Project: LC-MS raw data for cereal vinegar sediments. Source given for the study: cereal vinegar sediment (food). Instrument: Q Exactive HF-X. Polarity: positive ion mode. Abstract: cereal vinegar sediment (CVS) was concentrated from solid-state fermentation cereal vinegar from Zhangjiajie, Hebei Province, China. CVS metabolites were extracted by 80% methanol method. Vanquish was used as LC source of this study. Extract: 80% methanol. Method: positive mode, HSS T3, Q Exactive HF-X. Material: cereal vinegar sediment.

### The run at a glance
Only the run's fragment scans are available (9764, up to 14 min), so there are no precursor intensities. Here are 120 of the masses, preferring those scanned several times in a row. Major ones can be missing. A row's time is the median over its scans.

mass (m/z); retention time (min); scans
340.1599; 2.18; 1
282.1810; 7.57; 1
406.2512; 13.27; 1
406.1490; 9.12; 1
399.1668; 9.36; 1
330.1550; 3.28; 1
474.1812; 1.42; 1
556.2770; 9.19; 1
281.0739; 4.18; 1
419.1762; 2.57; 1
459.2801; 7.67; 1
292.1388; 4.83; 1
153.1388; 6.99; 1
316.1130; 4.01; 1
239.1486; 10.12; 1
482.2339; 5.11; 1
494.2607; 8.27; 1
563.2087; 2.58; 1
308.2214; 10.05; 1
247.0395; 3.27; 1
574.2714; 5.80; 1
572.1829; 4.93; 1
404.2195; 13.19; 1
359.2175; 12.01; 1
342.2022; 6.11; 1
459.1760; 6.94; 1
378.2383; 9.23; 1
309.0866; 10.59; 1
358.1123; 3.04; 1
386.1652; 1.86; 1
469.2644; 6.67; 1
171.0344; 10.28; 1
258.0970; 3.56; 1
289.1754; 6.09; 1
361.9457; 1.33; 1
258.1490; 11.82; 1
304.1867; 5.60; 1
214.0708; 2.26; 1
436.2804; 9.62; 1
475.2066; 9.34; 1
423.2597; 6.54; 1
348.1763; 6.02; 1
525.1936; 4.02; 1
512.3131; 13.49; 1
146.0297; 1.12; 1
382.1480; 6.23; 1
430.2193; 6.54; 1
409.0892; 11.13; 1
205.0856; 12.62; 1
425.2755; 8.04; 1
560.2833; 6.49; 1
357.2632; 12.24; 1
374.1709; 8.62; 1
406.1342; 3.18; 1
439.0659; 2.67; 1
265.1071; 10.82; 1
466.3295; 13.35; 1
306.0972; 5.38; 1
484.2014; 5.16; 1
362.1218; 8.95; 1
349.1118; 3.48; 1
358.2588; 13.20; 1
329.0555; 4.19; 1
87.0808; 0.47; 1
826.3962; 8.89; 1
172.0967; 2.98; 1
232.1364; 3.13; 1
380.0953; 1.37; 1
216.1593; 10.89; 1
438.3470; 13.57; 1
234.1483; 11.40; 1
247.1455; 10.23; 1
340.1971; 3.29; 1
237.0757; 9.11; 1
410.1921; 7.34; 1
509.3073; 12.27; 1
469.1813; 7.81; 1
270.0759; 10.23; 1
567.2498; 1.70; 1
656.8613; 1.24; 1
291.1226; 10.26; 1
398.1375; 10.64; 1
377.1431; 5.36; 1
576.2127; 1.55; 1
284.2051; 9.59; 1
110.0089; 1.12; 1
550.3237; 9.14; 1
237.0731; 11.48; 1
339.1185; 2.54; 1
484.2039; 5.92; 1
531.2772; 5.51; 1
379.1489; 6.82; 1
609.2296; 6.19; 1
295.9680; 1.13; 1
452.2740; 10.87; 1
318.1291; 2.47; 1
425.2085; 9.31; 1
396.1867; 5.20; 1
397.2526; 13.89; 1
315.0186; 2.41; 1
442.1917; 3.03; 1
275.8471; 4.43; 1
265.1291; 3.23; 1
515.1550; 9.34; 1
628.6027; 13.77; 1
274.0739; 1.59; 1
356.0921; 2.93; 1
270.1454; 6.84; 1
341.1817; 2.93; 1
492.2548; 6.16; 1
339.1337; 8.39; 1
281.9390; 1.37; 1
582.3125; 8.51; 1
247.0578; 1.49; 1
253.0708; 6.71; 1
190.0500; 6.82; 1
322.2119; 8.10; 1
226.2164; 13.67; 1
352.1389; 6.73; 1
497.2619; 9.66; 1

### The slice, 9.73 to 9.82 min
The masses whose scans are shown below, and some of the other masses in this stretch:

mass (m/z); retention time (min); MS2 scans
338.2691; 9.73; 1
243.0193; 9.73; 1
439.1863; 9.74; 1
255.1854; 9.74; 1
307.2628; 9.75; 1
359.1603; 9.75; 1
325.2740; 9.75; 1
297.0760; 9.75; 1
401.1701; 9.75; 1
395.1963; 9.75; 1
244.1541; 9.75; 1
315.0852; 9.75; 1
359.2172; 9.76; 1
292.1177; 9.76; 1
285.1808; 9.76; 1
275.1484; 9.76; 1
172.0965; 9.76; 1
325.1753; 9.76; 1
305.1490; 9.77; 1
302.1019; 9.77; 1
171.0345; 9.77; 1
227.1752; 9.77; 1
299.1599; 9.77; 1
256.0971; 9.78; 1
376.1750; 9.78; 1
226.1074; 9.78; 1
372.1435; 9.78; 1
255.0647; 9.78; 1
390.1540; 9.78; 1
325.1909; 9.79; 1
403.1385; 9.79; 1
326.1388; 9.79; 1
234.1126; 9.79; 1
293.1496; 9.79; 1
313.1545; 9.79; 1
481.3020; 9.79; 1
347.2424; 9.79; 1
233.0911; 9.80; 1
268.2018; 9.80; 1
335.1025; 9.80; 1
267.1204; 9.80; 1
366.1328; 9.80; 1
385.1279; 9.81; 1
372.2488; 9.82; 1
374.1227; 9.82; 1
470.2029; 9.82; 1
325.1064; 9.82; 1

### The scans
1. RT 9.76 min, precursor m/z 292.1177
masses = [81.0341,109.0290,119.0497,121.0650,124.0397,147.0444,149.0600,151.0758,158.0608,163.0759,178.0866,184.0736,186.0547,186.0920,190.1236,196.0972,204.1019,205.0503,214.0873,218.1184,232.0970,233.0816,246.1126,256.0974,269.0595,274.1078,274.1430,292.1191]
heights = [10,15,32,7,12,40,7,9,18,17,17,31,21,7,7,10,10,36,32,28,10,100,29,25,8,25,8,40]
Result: Ion C15H18NO5+; neutral C15H17NO5, RDBE 8; structure open.
Peaks: 292.1191: precursor | 274.1078: C15H16NO4+ loss of H2O | 256.0974: C15H14NO3+ loss of 2 H2O | 233.0816: C13H13O4+ loss of C2H5NO | 232.0970: C13H14NO3+ loss of C2H4O2 | 218.1184: C13H16NO2+ loss of C2H2O3 | 214.0873: C13H12NO2+ loss of C2H6O3 | 205.0503: C11H9O4+ loss of C4H9NO | 204.1019: C12H14NO2+ loss of C3H4O3 | 196.0972: C10H14NO3+ loss of C5H4O2 | 190.1236: C12H16NO+ loss of C3H2O4 | 186.0920: C12H12NO+ loss of C3H6O4 | 178.0866: C10H12NO2+ loss of C5H6O3 | 163.0759: C10H11O2+ loss of C5H7NO3 | 158.0608: C10H8NO+ loss of C5H10O4 | 151.0758: C9H11O2+ loss of C6H7NO3 | 149.0600: C9H9O2+ loss of C6H9NO3 | 147.0444: C9H7O2+ loss of C6H11NO3 | 124.0397: C6H6NO2+ loss of C9H12O3 | 121.0650: C8H9O+ loss of C7H9NO4 | 119.0497: C8H7O+ loss of C7H11NO4 | 109.0290: C6H5O2+ loss of C9H13NO3 | 81.0341: C5H5O+

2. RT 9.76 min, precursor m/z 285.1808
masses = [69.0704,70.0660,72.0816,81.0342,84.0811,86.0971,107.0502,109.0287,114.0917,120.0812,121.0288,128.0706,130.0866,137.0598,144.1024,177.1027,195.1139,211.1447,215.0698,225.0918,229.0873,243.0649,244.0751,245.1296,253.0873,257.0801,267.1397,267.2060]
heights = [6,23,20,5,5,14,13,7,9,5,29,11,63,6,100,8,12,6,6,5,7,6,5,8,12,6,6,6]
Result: Ion formula probably C14H25N2O4+.
Peaks: 211.1447: C11H19N2O2+ loss of C3H6O2 | 195.1139: C10H15N2O2+ loss of C4H10O2 | 144.1024: C7H14NO2+ loss of C7H11NO2 | 137.0598: C8H9O2+ loss of C6H16N2O2 | 130.0866: C6H12NO2+ loss of C8H13NO2 | 128.0706: C6H10NO2+ loss of C8H15NO2 | 121.0288: C7H5O2+ | 120.0812: C8H10N+ loss of C6H15NO4 | 114.0917: C6H12NO+ loss of C8H13NO3 | 109.0287: C6H5O2+ loss of C8H20N2O2 | 107.0502: C7H7O+ loss of C7H18N2O3 | 86.0971: C5H12N+ loss of C9H13NO4 | 84.0811: C5H10N+ | 81.0342: C5H5O+ | 72.0816: C4H10N+ | 70.0660: C4H8N+ | 69.0704: C5H9+

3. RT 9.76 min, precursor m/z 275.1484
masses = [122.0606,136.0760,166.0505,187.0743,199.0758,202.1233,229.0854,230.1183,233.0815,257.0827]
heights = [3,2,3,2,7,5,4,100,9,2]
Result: Probably not a sample metabolite as such: calcium adduct ion, CaC8H26N3O3Na+.

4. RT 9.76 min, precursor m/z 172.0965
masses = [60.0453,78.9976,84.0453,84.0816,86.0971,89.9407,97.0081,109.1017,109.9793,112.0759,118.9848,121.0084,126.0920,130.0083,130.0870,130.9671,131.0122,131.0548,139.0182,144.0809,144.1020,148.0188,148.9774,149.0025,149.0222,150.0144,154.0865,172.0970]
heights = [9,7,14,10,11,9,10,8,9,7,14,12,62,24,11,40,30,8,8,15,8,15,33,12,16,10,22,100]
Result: C8H14NO3+; most likely C8H13NO3 as [M+H]+. No structure assigned.

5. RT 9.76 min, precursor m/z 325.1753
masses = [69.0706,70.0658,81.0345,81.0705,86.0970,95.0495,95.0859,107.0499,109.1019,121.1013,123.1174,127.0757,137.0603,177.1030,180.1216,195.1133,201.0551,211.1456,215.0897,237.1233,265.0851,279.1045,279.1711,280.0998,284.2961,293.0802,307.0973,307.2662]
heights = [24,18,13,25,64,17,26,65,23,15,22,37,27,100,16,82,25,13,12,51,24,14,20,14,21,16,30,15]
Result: Ion formula probably C16H25N2O5+. A better scan would help confirm this.
Peaks: 279.1711: C15H23N2O3+ loss of CH2O2 | 211.1456: C11H19N2O2+ loss of C5H6O3 | 195.1133: C10H15N2O2+ loss of C6H10O3 | 177.1030: C10H13N2O+ loss of C6H12O4 | 137.0603: C8H9O2+ loss of C8H16N2O3 | 127.0757: C7H11O2+ loss of C9H14N2O3 | 123.1174: C9H15+ | 121.1013: C9H13+ | 109.1019: C8H13+ | 107.0499: C7H7O+ | 95.0859: C7H11+ | 95.0495: C6H7O+ | 86.0970: C5H12N+ | 81.0705: C6H9+ | 81.0345: C5H5O+ | 70.0658: C4H8N+ | 69.0706: C5H9+

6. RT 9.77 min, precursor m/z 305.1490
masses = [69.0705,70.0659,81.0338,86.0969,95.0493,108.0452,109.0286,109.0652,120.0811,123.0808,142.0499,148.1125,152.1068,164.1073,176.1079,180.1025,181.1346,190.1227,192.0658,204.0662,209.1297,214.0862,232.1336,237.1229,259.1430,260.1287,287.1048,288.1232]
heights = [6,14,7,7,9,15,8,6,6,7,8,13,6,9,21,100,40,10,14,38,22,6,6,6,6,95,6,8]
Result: Precursor ion composition C16H21N2O4+; no structure assigned.
Peaks: 260.1287: C15H18NO3+ loss of CH3NO | 232.1336: C14H18NO2+ loss of C2H3NO2 | 209.1297: C11H17N2O2+ loss of C5H4O2 | 204.0662: C11H10NO3+ loss of C5H11NO | 192.0658: C10H10NO3+ loss of C6H11NO | 190.1227: C12H16NO+ loss of C4H5NO3 | 181.1346: C10H17N2O+ loss of C6H4O3 | 180.1025: C10H14NO2+ loss of C6H7NO2 | 176.1079: C11H14NO+ loss of C5H7NO3 | 164.1073: C10H14NO+ loss of C6H7NO3 | 152.1068: C9H14NO+ loss of C7H7NO3 | 148.1125: C10H14N+ loss of C6H7NO4 | 142.0499: C6H8NO3+ loss of C10H13NO | 123.0808: C8H11O+ loss of C8H10N2O3 | 120.0811: C8H10N+ loss of C8H11NO4 | 109.0652: C7H9O+ loss of C9H12N2O3 | 109.0286: C6H5O2+ loss of C10H16N2O2 | 108.0452: C6H6NO+ loss of C10H15NO3 | 95.0493: C6H7O+ | 86.0969: C5H12N+ | 81.0338: C5H5O+ | 70.0659: C4H8N+ | 69.0705: C5H9+

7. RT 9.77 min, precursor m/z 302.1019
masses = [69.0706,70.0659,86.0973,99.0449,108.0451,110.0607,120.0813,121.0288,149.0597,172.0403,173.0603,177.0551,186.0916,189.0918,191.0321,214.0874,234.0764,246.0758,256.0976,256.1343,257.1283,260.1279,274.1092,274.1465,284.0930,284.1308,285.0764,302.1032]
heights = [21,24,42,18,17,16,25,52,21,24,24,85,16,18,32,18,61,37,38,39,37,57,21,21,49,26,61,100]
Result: Ion formula C16H16NO5+; adduct and structure open.
Peaks: 302.1032: precursor | 285.0764: C16H13O5+ loss of NH3 | 284.0930: C16H14NO4+ loss of H2O | 274.1092: C15H16NO4+ loss of CO | 256.0976: C15H14NO3+ loss of CH2O2 | 234.0764: C12H12NO4+ loss of C4H4O | 214.0874: C13H12NO2+ loss of C3H4O3 | 189.0918: C12H13O2+ loss of C4H3NO3 | 186.0916: C12H12NO+ loss of C4H4O4 | 177.0551: C10H9O3+ loss of C6H7NO2 | 173.0603: C11H9O2+ loss of C5H7NO3 | 172.0403: C10H6NO2+ loss of C6H10O3 | 149.0597: C9H9O2+ loss of C7H7NO3 | 121.0288: C7H5O2+ loss of C9H11NO3 | 120.0813: C8H10N+ loss of C8H6O5 | 110.0607: C6H8NO+ loss of C10H8O4 | 108.0451: C6H6NO+ loss of C10H10O4 | 99.0449: C5H7O2+ | 70.0659: C4H8N+ | 69.0706: C5H9+

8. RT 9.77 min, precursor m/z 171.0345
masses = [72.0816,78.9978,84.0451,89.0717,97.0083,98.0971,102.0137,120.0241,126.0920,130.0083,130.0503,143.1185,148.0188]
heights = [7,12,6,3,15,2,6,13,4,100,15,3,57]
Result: Small ions: 84.0451 C4H6NO+. No formula scored well. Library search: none.

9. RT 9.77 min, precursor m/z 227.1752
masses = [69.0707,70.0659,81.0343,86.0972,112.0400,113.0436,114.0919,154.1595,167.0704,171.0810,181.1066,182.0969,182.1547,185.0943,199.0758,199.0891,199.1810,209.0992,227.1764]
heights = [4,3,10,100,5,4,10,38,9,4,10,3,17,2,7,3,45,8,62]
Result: Ion formula C12H23N2O2+; adduct and structure open.
Peaks: 227.1764: precursor | 199.1810: C11H23N2O+ loss of CO | 182.1547: C11H20NO+ loss of CH3NO | 154.1595: C10H20N+ loss of C2H3NO2 | 114.0919: C6H12NO+ loss of C6H11NO | 112.0400: C5H6NO2+ loss of C7H17N | 86.0972: C5H12N+ loss of C7H11NO2 | 81.0343: C5H5O+ loss of C7H18N2O

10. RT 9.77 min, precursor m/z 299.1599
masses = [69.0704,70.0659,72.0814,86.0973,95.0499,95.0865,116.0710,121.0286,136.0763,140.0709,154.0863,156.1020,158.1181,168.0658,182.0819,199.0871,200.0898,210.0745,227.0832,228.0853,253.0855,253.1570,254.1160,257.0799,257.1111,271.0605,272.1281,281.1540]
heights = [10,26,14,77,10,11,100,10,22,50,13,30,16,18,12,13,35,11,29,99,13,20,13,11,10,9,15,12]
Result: C14H23N2O5+; most likely C14H22N2O5 as [M+H]+. No structure assigned.
Peaks: 254.1160: C13H18O5+• | 199.0871: C12H11N2O+ | 182.0819: C9H12NO3+ loss of C5H11NO2 | 168.0658: C8H10NO3+ loss of C6H13NO2 | 158.1181: C8H16NO2+ loss of C6H7NO3 | 156.1020: C8H14NO2+ loss of C6H9NO3 | 154.0863: C8H12NO2+ loss of C6H11NO3 | 140.0709: C7H10NO2+ loss of C7H13NO3 | 136.0763: C8H10NO+ loss of C6H13NO4 | 121.0286: C7H5O2+ loss of C7H18N2O3 | 116.0710: C5H10NO2+ loss of C9H13NO3 | 95.0865: C7H11+ | 95.0499: C6H7O+ | 86.0973: C5H12N+ | 72.0814: C4H10N+ | 70.0659: C4H8N+ | 69.0704: C5H9+

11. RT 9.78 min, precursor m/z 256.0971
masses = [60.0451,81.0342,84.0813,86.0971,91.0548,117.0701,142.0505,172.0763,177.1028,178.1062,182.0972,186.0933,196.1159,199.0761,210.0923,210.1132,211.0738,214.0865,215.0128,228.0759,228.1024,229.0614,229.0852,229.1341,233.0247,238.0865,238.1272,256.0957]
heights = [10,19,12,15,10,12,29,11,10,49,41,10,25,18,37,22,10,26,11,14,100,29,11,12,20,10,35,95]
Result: Ion formula C15H14NO3+; adduct and structure open.
Peaks: 256.0957: precursor | 238.0865: C15H12NO2+ loss of H2O | 228.1024: C14H14NO2+ loss of CO | 214.0865: C13H12NO2+ loss of C2H2O | 210.0923: C14H12NO+ loss of CH2O2 | 199.0761: C13H11O2+ loss of C2H3NO | 182.0972: C13H12N+ loss of C2H2O3 | 172.0763: C11H10NO+ loss of C4H4O2 | 142.0505: C6H8NO3+ loss of C9H6 | 117.0701: C9H9+ loss of C6H5NO3 | 91.0548: C7H7+ loss of C8H7NO3 | 81.0342: C5H5O+ loss of C10H9NO2 | 60.0451: C2H6NO+ loss of C13H8O2

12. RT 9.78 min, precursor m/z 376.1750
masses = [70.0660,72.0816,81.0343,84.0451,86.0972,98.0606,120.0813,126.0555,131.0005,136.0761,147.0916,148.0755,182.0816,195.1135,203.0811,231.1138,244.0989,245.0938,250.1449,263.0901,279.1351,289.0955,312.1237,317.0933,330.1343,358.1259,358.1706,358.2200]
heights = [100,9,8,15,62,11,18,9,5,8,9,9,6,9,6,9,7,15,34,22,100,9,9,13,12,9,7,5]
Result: Reads as metal adduct ion.

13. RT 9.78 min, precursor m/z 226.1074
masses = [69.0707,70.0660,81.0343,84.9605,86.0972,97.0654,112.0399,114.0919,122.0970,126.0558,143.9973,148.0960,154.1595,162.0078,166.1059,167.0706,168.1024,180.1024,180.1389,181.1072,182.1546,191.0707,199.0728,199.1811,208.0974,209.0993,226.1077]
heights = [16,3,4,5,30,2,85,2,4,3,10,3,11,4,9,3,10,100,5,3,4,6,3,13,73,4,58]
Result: Ion formula C11H16NO4+; adduct and structure open.
Peaks: 226.1077: precursor | 208.0974: C11H14NO3+ loss of H2O | 191.0707: C11H11O3+ loss of H2O + NH3 | 180.1024: C10H14NO2+ loss of CH2O2 | 168.1024: C9H14NO2+ loss of C2H2O2 | 112.0399: C5H6NO2+ loss of C6H10O2 | 86.0972: C5H12N+ loss of C6H4O4 | 81.0343: C5H5O+ loss of C6H11NO3 | 69.0707: C5H9+ loss of C6H7NO4

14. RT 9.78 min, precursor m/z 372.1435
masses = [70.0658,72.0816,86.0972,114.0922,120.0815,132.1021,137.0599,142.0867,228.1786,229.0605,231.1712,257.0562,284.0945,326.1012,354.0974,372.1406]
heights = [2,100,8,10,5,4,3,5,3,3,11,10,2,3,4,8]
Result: Small ions: 142.0867 C7H12NO2+, 114.0922 C6H12NO+, 86.0972 C5H12N+, 72.0816 C4H10N+. No formula scored well. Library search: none.

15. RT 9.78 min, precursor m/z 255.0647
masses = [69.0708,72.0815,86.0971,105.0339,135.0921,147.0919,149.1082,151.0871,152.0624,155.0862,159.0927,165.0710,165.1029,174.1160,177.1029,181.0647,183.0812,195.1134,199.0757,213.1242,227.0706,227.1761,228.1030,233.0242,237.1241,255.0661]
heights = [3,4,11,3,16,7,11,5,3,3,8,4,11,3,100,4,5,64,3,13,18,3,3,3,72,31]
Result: Losses from the precursor: CO to 227.0706. Small ions: 147.0919 C9H11N2+, 135.0921 C8H11N2+, 86.0971 C5H12N+. No formula scored well. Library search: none.

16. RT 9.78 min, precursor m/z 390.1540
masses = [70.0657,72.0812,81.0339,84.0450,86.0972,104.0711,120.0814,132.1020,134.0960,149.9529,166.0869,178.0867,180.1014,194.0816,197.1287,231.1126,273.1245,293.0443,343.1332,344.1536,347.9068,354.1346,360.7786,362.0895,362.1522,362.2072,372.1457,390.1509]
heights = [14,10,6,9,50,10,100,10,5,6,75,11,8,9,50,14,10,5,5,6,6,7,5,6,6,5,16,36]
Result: Losses from the precursor: H2O to 372.1457. Small ions: 120.0814 C8H10N+, 104.0711 C4H10NO2+, 86.0972 C5H12N+, 84.0450 C4H6NO+, 81.0339 C5H5O+, 72.0812 C4H10N+, 70.0657 C4H8N+. Commonly read as 120.0814 (phenylalanine immonium), 86.0972 (leucine or isoleucine immonium), though other structures fit. No formula scored well. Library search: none.

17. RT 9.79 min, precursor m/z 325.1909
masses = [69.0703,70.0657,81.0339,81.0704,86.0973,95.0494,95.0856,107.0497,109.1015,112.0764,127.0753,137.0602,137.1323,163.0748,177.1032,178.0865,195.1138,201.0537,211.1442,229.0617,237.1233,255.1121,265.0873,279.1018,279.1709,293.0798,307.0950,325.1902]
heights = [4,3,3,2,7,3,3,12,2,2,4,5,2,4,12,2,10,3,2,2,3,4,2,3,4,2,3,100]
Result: Small ions: 112.0764 C6H10NO+, 109.1015 C8H13+, 107.0497 C7H7O+, 95.0856 C7H11+, 95.0494 C6H7O+, 86.0973 C5H12N+, 81.0704 C6H9+, 81.0339 C5H5O+, 70.0657 C4H8N+, 69.0703 C5H9+. Commonly read as 86.0973 (leucine or isoleucine immonium), 70.0657 (proline immonium), though other structures fit. Candidate ion formulas, none certain: C20H25N2O2+, score 0.34. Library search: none.

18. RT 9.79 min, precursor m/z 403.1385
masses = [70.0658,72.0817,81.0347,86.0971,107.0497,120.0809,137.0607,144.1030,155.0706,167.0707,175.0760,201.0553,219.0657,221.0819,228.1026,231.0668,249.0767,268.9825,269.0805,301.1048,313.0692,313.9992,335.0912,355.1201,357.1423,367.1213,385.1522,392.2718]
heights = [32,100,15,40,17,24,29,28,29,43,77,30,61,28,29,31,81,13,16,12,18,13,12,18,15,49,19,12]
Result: Small ions: 155.0706 C8H11O3+, 144.1030 C7H14NO2+, 137.0607 C8H9O2+, 120.0809 C8H10N+, 107.0497 C7H7O+, 86.0971 C5H12N+, 70.0658 C4H8N+. Commonly read as 120.0809 (phenylalanine immonium), 86.0971 (leucine or isoleucine immonium), 70.0658 (proline immonium), though other structures fit. No formula scored well. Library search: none.

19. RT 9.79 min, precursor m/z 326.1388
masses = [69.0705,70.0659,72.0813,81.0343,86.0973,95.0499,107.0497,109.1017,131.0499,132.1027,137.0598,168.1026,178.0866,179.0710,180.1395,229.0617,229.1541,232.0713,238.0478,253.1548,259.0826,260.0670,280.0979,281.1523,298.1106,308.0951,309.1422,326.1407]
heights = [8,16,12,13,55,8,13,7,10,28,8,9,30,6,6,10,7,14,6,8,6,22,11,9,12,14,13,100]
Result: Ion formula probably C19H20NO4+. A better scan would help confirm this.
Peaks: 326.1407: precursor | 280.0979: C17H14NO3+ loss of C2H6O | 179.0710: C10H11O3+ loss of C9H9NO | 178.0866: C10H12NO2+ loss of C9H8O2 | 168.1026: C9H14NO2+ loss of C10H6O2 | 137.0598: C8H9O2+ loss of C11H11NO2 | 131.0499: C9H7O+ loss of C10H13NO3 | 109.1017: C8H13+ | 107.0497: C7H7O+ | 95.0499: C6H7O+ | 86.0973: C5H12N+ | 81.0343: C5H5O+ | 72.0813: C4H10N+ | 70.0659: C4H8N+ | 69.0705: C5H9+

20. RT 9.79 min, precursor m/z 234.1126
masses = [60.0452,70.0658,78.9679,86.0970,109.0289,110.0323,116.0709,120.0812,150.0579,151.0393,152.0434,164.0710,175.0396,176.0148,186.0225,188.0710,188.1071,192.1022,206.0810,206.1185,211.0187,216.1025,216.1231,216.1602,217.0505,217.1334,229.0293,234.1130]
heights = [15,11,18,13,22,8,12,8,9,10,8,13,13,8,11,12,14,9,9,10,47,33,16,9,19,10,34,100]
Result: Ion formula probably C13H16NO3+. May be an in-source fragment.
Peaks: 234.1130: precursor | 216.1025: C13H14NO2+ loss of H2O | 206.1185: C12H16NO2+ loss of CO | 192.1022: C11H14NO2+ loss of C2H2O | 188.1071: C12H14NO+ loss of CH2O2 | 188.0710: C11H10NO2+ loss of C2H6O | 175.0396: C10H7O3+ loss of C3H9N | 164.0710: C9H10NO2+ loss of C4H6O | 151.0393: C8H7O3+ loss of C5H9N | 120.0812: C8H10N+ loss of C5H6O3 | 116.0709: C5H10NO2+ loss of C8H6O | 109.0289: C6H5O2+ loss of C7H11NO | 86.0970: C5H12N+ loss of C8H4O3 | 70.0658: C4H8N+ loss of C9H8O3 | 60.0452: C2H6NO+ loss of C11H10O2

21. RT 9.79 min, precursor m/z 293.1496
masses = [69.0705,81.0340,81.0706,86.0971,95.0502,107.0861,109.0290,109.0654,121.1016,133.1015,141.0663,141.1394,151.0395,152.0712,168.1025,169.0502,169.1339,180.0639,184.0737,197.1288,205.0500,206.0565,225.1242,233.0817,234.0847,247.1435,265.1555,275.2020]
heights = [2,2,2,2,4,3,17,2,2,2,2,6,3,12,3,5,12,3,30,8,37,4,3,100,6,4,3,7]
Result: C15H21N2O4+; most likely C15H20N2O4 as [M+H]+. No structure assigned.
Peaks: 233.0817: C13H13O4+ loss of C2H8N2 | 205.0500: C11H9O4+ loss of C4H12N2 | 197.1288: C10H17N2O2+ loss of C5H4O2 | 169.1339: C9H17N2O+ loss of C6H4O3 | 169.0502: C8H9O4+ loss of C7H12N2 | 152.0712: C8H10NO2+ loss of C7H11NO2 | 141.1394: C8H17N2+ loss of C7H4O4 | 109.0290: C6H5O2+ loss of C9H16N2O2

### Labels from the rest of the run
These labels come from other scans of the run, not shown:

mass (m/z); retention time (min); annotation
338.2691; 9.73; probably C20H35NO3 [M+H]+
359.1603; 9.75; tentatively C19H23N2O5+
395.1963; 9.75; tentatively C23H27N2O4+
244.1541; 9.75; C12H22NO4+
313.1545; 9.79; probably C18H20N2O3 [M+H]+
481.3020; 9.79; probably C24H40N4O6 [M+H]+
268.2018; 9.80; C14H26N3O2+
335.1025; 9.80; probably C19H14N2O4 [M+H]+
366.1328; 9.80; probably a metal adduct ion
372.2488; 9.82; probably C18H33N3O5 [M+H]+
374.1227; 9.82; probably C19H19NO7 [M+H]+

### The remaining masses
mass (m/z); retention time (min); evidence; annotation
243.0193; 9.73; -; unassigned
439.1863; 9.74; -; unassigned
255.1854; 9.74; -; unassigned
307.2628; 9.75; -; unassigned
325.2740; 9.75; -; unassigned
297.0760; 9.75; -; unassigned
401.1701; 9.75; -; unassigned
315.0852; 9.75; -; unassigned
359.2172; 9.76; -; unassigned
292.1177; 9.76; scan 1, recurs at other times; C15H18NO5+ (perhaps background, or a peak's tail)
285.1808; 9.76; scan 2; tentatively C14H25N2O4+
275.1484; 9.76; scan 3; probably a calcium adduct ion
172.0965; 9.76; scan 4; probably C8H13NO3 [M+H]+
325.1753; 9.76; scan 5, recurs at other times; tentatively C16H25N2O5+ (perhaps background, or a peak's tail)
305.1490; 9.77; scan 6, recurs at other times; C16H21N2O4+ (perhaps background, or a peak's tail)
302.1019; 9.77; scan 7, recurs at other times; C16H16NO5+ (perhaps background, or a peak's tail)
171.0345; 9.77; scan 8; unassigned
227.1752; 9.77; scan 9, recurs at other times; C12H23N2O2+ (perhaps background, or a peak's tail)
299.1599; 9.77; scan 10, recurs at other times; probably C14H22N2O5 [M+H]+ (perhaps background, or a peak's tail)
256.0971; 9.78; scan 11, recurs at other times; C15H14NO3+ (perhaps background, or a peak's tail)
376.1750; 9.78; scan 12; probably a metal adduct ion
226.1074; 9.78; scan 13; C11H16NO4+
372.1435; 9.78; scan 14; unassigned
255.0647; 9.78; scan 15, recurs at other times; unassigned (perhaps background, or a peak's tail)
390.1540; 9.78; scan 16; unassigned
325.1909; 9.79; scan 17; unassigned
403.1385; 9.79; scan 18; unassigned
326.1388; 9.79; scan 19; tentatively C19H20NO4+
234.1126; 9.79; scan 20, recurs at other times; tentatively C13H16NO3+ (perhaps background, or a peak's tail)
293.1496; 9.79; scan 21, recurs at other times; probably C15H20N2O4 [M+H]+ (perhaps background, or a peak's tail)
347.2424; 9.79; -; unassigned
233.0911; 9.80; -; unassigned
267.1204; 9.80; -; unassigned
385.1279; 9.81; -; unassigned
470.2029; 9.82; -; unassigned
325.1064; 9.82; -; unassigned